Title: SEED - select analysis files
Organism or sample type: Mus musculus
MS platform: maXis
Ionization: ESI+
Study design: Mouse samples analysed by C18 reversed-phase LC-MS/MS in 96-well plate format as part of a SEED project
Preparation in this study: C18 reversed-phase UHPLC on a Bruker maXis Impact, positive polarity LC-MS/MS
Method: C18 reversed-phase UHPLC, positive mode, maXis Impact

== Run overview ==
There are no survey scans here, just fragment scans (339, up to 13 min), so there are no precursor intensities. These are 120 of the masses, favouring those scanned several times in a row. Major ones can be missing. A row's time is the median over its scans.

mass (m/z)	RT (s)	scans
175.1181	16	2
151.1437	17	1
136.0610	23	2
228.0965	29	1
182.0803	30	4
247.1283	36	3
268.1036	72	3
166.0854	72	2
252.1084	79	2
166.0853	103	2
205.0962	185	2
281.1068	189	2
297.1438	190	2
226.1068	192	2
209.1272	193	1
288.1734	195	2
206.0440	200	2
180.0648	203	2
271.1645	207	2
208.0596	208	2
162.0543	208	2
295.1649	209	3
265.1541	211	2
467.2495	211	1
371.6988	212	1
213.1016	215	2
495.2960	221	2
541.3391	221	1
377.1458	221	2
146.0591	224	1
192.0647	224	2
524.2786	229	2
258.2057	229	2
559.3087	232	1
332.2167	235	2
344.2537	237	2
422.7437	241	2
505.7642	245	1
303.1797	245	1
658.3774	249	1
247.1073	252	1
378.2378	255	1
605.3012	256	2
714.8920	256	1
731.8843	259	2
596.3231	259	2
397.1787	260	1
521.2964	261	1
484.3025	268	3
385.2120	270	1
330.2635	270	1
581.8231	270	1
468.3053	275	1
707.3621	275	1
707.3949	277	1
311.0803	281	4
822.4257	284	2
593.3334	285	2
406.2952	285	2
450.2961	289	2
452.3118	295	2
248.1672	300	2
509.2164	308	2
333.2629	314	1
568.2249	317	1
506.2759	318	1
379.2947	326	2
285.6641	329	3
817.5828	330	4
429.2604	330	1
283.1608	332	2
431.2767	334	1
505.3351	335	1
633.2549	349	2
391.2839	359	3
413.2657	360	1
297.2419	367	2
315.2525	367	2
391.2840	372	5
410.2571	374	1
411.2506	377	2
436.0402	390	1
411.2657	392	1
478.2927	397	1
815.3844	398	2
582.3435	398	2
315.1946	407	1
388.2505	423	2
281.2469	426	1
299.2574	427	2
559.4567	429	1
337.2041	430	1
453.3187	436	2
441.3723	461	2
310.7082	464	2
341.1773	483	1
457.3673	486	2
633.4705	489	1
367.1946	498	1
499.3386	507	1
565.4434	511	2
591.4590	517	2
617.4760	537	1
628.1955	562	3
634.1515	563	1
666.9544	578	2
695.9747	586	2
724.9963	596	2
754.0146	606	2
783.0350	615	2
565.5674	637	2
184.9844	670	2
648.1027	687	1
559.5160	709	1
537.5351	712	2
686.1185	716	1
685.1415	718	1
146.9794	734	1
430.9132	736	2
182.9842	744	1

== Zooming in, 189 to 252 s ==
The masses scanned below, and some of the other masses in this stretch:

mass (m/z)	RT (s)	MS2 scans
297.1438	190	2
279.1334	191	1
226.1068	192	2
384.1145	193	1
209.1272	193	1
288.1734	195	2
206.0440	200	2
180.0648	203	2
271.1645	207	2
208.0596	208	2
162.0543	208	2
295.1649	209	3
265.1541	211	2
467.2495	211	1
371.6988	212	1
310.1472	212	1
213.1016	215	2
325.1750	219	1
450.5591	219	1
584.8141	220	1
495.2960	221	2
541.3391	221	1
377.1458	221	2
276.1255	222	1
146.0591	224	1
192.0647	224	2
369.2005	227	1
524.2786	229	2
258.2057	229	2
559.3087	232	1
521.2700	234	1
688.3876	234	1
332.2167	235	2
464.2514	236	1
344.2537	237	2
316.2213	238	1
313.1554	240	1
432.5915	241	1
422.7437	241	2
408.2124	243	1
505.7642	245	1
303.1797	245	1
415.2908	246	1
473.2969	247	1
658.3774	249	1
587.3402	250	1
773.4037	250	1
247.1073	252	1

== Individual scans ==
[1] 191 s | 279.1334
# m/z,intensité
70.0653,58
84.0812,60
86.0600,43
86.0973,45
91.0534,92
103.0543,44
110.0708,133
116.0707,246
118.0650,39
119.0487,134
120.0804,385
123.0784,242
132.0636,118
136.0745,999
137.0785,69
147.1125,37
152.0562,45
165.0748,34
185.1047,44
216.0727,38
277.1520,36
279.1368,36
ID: Tentatively tyrosyl-proline, NC(Cc1ccc(O)cc1)C(=O)N1CCCC1C(=O)O or a related isomer (C14H18N2O4, [M+H]+). Likely class: Carboxylic acids and derivatives.
Peak formulas, by exact mass: 70.0653 C4H8N+ | 84.0812 C5H10N+ | 86.0600 C4H8NO+ | 91.0534 C7H7+ | 103.0543 C8H7+ | 116.0707 C5H10NO2+ | 119.0487 C8H7O+ | 120.0804 C8H10N+ | 136.0745 C8H10NO+

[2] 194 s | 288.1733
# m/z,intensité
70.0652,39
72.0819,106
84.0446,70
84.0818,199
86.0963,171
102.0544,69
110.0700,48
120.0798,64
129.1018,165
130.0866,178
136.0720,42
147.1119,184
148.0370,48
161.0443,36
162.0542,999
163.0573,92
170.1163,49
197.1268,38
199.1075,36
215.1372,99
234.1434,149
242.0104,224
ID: Low-mass fragments fit 147.1119 C6H15N2O2+, 130.0866 C6H12NO2+, 120.0798 C8H10N+, 102.0544 C4H8NO2+, 86.0963 C5H12N+, 84.0446 C4H6NO+. Possible markers: 86.0963 (leucine or isoleucine immonium). No formula scored well. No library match.

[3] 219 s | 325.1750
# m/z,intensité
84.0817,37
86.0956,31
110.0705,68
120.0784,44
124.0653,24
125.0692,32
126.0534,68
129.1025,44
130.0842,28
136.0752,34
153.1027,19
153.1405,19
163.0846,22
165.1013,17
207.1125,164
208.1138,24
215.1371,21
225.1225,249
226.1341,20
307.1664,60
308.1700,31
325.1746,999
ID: Low-mass fragments fit 153.1027 C8H13N2O+, 129.1025 C6H13N2O+, 86.0956 C5H12N+. No formula scored well. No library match.

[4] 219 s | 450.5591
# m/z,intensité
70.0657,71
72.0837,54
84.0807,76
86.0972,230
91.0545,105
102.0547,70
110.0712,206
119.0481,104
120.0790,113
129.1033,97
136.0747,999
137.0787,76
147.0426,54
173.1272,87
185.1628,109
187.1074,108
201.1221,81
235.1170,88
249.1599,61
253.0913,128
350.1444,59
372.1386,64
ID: Low-mass fragments fit 102.0547 C4H8NO2+, 91.0545 C7H7+, 86.0972 C5H12N+, 84.0807 C5H10N+, 70.0657 C4H8N+. Possible markers: 86.0972 (leucine or isoleucine immonium). No formula scored well. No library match.

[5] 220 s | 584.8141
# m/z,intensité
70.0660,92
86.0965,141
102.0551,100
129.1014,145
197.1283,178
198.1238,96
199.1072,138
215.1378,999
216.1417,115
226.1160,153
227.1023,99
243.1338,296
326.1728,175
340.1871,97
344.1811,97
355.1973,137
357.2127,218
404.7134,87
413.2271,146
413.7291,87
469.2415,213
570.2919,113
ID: Low-mass fragments fit 102.0551 C4H8NO2+, 86.0965 C5H12N+, 70.0660 C4H8N+. No formula scored well. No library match.

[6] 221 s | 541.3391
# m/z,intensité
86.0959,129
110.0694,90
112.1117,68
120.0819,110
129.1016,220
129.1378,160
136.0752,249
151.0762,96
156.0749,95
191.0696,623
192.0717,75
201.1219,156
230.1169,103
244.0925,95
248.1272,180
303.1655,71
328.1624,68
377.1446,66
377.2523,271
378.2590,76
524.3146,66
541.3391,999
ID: Best ion formula, uncertain: C30H45N4O5+. This scan alone may not settle the call.
Peak formulas, by exact mass: 86.0959 C5H12N+ | 112.1117 C7H14N+ | 129.1016 C6H13N2O+ | 129.1378 C7H17N2+ | 136.0752 C8H10NO+ | 156.0749 C6H10N3O2+ | 191.0696 C11H11O3+ | 201.1219 C9H17N2O3+ | 230.1169 C14H16NO2+ | 244.0925 C9H14N3O5+ | 248.1272 C14H18NO3+ | 303.1655 C12H23N4O5+ | 328.1624 C18H22N3O3+ | 377.2523 C20H33N4O3+ | 378.2590 C20H34N4O3+• | 541.3391 C30H45N4O5+ (precursor)

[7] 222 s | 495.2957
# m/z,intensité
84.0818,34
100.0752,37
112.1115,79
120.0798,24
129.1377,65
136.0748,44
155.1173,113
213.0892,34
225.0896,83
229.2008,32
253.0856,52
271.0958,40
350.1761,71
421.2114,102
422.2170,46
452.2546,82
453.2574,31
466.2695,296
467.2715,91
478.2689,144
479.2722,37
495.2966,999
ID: Likely formula C28H38N4O4 ([M+H]+, ion C28H39N4O4+).
Peak formulas, by exact mass: 100.0752 C5H10NO+ | 112.1115 C7H14N+ | 120.0798 C8H10N+ | 129.1377 C7H17N2+ | 136.0748 C8H10NO+ | 155.1173 C8H15N2O+ | 213.0892 C14H13O2+ | 225.0896 C15H13O2+ | 229.2008 C11H25N4O+ | 253.0856 C16H13O3+ | 421.2114 C25H29N2O4+ (C3H10N2 lost) | 452.2546 C26H34N3O4+ (C2H5N lost) | 466.2695 C27H36N3O4+ (CH3N lost) | 478.2689 C28H36N3O4+ (NH3 lost) | 495.2966 C28H39N4O4+ (precursor)
Structure candidates for C28H38N4O4 [M+H]+, most likely first: O=C1CC2NCCCNCCCCN(CCCN1)C(=O)CCc1ccc(O)c(c1)Oc1ccc2cc1 (in silico) 0.17 | something else 0.83

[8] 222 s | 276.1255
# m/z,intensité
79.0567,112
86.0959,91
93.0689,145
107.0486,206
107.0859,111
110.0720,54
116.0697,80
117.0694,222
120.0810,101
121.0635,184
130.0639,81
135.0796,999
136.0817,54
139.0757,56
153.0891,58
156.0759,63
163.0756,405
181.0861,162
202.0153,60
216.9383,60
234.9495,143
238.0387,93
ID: Best ion formula, uncertain: C12H22NO4S+.
Peak formulas, by exact mass: 93.0689 C7H9+ | 107.0486 C7H7O+ | 107.0859 C8H11+ | 117.0694 C9H9+ | 121.0635 C8H9O+ | 135.0796 C9H11O+ | 139.0757 C8H11O2+ | 163.0756 C10H11O2+ | 181.0861 C10H13O3+

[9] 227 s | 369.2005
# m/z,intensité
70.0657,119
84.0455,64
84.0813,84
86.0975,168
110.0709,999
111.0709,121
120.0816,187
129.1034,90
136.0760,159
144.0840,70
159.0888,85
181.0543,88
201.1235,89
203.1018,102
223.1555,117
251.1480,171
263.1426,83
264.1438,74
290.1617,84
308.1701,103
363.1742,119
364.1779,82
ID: Low-mass fragments fit 136.0760 C8H10NO+, 84.0813 C5H10N+, 70.0657 C4H8N+. Possible markers: 136.0760 (tyrosine immonium). No formula scored well. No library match.

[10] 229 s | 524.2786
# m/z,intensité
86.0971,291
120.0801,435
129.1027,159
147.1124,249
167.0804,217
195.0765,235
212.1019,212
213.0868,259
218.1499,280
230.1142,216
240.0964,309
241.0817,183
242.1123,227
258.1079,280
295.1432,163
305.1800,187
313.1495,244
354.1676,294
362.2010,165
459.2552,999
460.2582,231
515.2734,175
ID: Low-mass fragments fit 129.1027 C6H13N2O+, 120.0801 C8H10N+, 86.0971 C5H12N+. Possible markers: 120.0801 (phenylalanine immonium), 86.0971 (leucine or isoleucine immonium). No formula scored well. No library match.

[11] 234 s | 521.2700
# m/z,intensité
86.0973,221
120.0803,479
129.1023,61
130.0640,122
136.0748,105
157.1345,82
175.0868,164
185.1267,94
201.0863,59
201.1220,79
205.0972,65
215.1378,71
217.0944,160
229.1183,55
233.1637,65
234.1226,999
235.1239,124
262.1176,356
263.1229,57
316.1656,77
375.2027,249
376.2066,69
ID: Likely formula C24H36N6O7 ([M+H]+, ion C24H37N6O7+). Likely class: Polypeptides.
Peak formulas, by exact mass: 120.0803 C8H10N+ | 129.1023 C6H13N2O+ | 130.0640 C9H8N+ | 136.0748 C8H10NO+ | 175.0868 C10H11N2O+ | 185.1267 C9H17N2O2+ | 201.1220 C9H17N2O3+ | 205.0972 C11H13N2O2+ | 215.1378 C10H19N2O3+ | 233.1637 C14H21N2O+ | 234.1226 C12H16N3O2+ | 262.1176 C13H16N3O3+ | 375.2027 C19H27N4O4+

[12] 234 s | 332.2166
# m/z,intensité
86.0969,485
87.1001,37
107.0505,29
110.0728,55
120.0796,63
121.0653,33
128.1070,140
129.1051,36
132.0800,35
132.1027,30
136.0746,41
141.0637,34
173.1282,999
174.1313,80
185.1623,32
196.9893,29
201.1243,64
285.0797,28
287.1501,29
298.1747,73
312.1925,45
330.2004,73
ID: Likely formula C15H29N3O5 ([M+H]+, ion C15H30N3O5+).
Peak formulas, by exact mass: 86.0969 C5H12N+ | 120.0796 C8H10N+ | 128.1070 C7H14NO+ | 136.0746 C8H10NO+ | 173.1282 C8H17N2O2+ | 298.1747 C14H24N3O4+
Structure candidates for C15H29N3O5 [M+H]+, most likely first: Ser-Ile-Ile, CCC(C)C(NC(=O)C(NC(=O)C(N)CO)C(C)CC)C(=O)O 0.16 | Ser-Ile-Leu, CCC(C)C(NC(=O)C(N)CO)C(=O)NC(CC(C)C)C(=O)O 0.10 | Ser-Leu-Leu, CC(C)CC(NC(=O)C(CC(C)C)NC(=O)C(N)CO)C(=O)O 0.04 | Ser-Leu-Ile, CCC(C)C(NC(=O)C(CC(C)C)NC(=O)C(N)CO)C(=O)O 0.04 | something else 0.66

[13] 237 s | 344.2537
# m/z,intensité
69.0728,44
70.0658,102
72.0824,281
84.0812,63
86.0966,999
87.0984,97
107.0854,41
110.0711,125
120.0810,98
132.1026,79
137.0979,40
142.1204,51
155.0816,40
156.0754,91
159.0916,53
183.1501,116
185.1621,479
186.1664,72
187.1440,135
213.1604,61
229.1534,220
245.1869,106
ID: Likely formula C17H33N3O4 ([M+H]+, ion C17H34N3O4+). Likely class: Polypeptides.
Peak formulas, by exact mass: 70.0658 C4H8N+ | 84.0812 C5H10N+ | 86.0966 C5H12N+ | 107.0854 C8H11+ | 110.0711 C5H8N3+ | 120.0810 C8H10N+ | 155.0816 C7H11N2O2+ | 156.0754 C6H10N3O2+ | 159.0916 C10H11N2+ | 187.1440 C9H19N2O2+ | 213.1604 C11H21N2O2+ | 229.1534 C11H21N2O3+ | 245.1869 C15H23N3+•
Structure candidates for C17H33N3O4 [M+H]+, most likely first: Val-Ile-Ile, CCC(C)C(NC(=O)C(NC(=O)C(N)C(C)C)C(C)CC)C(=O)O 0.06 | Val-Ile-Leu, CCC(C)C(NC(=O)C(N)C(C)C)C(=O)NC(CC(C)C)C(=O)O 0.04 | Val-Leu-Ile, CCC(C)C(NC(=O)C(CC(C)C)NC(=O)C(N)C(C)C)C(=O)O 0.03 | something else 0.87

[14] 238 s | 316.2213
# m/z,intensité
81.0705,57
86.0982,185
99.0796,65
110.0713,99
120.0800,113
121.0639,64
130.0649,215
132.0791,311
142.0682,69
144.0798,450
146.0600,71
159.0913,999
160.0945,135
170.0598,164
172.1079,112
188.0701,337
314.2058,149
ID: Best ion formula, uncertain: C15H30N3O4+.
Peak formulas, by exact mass: 81.0705 C6H9+ | 99.0796 C6H11O+ | 110.0713 C5H8N3+ | 120.0800 C8H10N+ | 121.0639 C8H9O+ | 130.0649 C9H8N+ | 132.0791 C9H10N+ | 144.0798 C10H10N+ | 146.0600 C9H8NO+ | 159.0913 C10H11N2+ | 170.0598 C11H8NO+ | 172.1079 C7H14N3O2+

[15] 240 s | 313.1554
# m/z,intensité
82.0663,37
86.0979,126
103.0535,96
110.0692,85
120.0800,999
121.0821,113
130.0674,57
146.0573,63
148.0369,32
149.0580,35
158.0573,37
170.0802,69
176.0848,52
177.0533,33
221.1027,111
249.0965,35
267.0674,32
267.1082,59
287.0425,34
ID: Likely Phe-Phe, NC(Cc1ccccc1)C(=O)NC(Cc1ccccc1)C(=O)O or a close isomer (C18H20N2O3, [M+H]+). Likely class: Carboxylic acids and derivatives.
Peak formulas, by exact mass: 103.0535 C8H7+ | 120.0800 C8H10N+ | 170.0802 C8H12NO3+ | 221.1027 C12H15NO3+•

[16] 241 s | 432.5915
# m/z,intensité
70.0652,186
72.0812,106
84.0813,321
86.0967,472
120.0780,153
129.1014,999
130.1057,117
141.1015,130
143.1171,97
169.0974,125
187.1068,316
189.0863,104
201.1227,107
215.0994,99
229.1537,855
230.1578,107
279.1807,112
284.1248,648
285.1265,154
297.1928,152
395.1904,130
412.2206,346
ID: Low-mass fragments fit 86.0967 C5H12N+, 84.0813 C5H10N+, 72.0812 C4H10N+, 70.0652 C4H8N+. Possible markers: 86.0967 (leucine or isoleucine immonium), 84.0813 (lysine or pipecolate immonium), 70.0652 (proline immonium). No formula scored well. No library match.

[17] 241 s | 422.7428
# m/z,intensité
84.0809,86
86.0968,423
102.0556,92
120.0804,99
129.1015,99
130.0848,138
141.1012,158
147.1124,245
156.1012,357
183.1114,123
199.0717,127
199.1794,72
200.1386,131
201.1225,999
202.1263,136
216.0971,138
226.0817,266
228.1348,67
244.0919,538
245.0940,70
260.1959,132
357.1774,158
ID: Low-mass fragments fit 120.0804 C8H10N+, 102.0556 C4H8NO2+, 86.0968 C5H12N+, 84.0809 C5H10N+. Possible markers: 86.0968 (leucine or isoleucine immonium). No formula scored well. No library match.

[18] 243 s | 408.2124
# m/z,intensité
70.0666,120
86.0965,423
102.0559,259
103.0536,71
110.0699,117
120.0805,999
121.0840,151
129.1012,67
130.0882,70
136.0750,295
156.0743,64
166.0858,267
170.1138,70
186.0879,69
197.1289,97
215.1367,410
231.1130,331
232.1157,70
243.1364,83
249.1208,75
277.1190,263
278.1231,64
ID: Likely formula C20H29N3O6 ([M+H]+, ion C20H30N3O6+).
Peak formulas, by exact mass: 86.0965 C5H12N+ | 103.0536 C8H7+ | 110.0699 C5H8N3+ | 120.0805 C8H10N+ | 129.1012 C6H13N2O+ | 136.0750 C8H10NO+ | 166.0858 C9H12NO2+ | 197.1289 C10H17N2O2+ | 215.1367 C10H19N2O3+ | 231.1130 C13H15N2O2+ | 243.1364 C16H19O2+ | 249.1208 C13H17N2O3+
Structure candidates for C20H29N3O6 [M+H]+, most likely first: Ile-Glu-Phe, CCC(C)C(N)C(=O)NC(CCC(=O)O)C(=O)NC(Cc1ccccc1)C(=O)O 0.17 | Leu-Glu-Phe, CC(C)CC(N)C(=O)NC(CCC(=O)O)C(=O)NC(Cc1ccccc1)C(=O)O 0.13 | something else 0.70

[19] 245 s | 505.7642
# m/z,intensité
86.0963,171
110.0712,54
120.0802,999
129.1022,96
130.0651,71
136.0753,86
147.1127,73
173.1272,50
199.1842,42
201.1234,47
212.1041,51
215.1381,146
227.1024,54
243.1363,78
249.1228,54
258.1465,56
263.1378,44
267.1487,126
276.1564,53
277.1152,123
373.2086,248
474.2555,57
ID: Low-mass fragments fit 130.0651 C9H8N+, 129.1022 C6H13N2O+, 120.0802 C8H10N+, 86.0963 C5H12N+. Possible markers: 120.0802 (phenylalanine immonium), 86.0963 (leucine or isoleucine immonium). No formula scored well. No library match.

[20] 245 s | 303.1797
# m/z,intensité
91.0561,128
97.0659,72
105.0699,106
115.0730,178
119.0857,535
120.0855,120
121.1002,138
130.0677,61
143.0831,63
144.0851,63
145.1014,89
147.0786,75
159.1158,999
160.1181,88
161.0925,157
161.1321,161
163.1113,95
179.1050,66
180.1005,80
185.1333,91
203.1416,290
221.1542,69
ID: Best ion formula, uncertain: C15H27O6+.
Peak formulas, by exact mass: 105.0699 C8H9+ | 119.0857 C9H11+ | 121.1002 C9H13+ | 145.1014 C11H13+ | 159.1158 C12H15+ | 161.1321 C12H17+ | 163.1113 C11H15O+ | 203.1416 C14H19O+ | 221.1542 C14H21O2+

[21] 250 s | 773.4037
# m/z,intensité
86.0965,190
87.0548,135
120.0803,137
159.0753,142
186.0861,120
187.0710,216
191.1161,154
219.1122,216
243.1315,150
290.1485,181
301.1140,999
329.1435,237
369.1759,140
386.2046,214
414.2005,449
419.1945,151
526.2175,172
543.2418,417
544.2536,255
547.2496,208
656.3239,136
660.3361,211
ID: Low-mass fragments fit 159.0753 C6H11N2O3+, 120.0803 C8H10N+, 87.0548 C3H7N2O+, 86.0965 C5H12N+. Possible markers: 86.0965 (leucine or isoleucine immonium). No formula scored well. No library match.

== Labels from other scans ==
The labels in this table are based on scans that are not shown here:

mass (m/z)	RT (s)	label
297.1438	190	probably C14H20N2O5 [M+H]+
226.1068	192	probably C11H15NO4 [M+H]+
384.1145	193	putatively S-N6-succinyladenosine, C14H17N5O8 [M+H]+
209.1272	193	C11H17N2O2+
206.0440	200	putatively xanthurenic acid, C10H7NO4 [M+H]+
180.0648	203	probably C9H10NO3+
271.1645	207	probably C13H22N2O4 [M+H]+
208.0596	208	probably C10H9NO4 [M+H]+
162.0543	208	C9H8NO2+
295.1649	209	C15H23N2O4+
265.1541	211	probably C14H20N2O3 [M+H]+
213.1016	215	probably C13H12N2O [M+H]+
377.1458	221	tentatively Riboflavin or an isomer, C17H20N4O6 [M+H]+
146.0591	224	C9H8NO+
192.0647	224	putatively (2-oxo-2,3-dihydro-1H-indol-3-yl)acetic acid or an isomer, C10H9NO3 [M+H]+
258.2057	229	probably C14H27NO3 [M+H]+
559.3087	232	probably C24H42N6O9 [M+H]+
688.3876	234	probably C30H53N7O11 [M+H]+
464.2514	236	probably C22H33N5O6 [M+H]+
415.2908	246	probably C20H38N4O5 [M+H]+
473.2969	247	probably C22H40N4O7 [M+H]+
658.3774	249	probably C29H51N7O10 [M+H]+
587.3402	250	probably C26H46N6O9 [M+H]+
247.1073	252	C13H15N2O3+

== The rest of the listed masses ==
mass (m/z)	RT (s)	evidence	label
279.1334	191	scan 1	tentatively tyrosyl-proline or an isomer, C14H18N2O4 [M+H]+
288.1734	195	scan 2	no label
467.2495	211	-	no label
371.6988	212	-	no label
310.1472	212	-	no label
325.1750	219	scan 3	no label
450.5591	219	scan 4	no label
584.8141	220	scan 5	no label
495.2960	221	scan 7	probably C28H38N4O4 [M+H]+
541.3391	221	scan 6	tentatively C30H45N4O5+
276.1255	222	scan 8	tentatively C12H22NO4S+
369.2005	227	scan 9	no label
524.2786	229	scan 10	no label
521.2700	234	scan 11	probably C24H36N6O7 [M+H]+
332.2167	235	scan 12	probably C15H29N3O5 [M+H]+
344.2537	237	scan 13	probably C17H33N3O4 [M+H]+
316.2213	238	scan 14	tentatively C15H30N3O4+
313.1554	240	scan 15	likely Phe-Phe or an isomer, C18H20N2O3 [M+H]+
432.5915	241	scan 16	no label
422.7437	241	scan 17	no label
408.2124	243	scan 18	probably C20H29N3O6 [M+H]+
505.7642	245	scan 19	no label
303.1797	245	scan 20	tentatively C15H27O6+
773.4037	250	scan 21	no label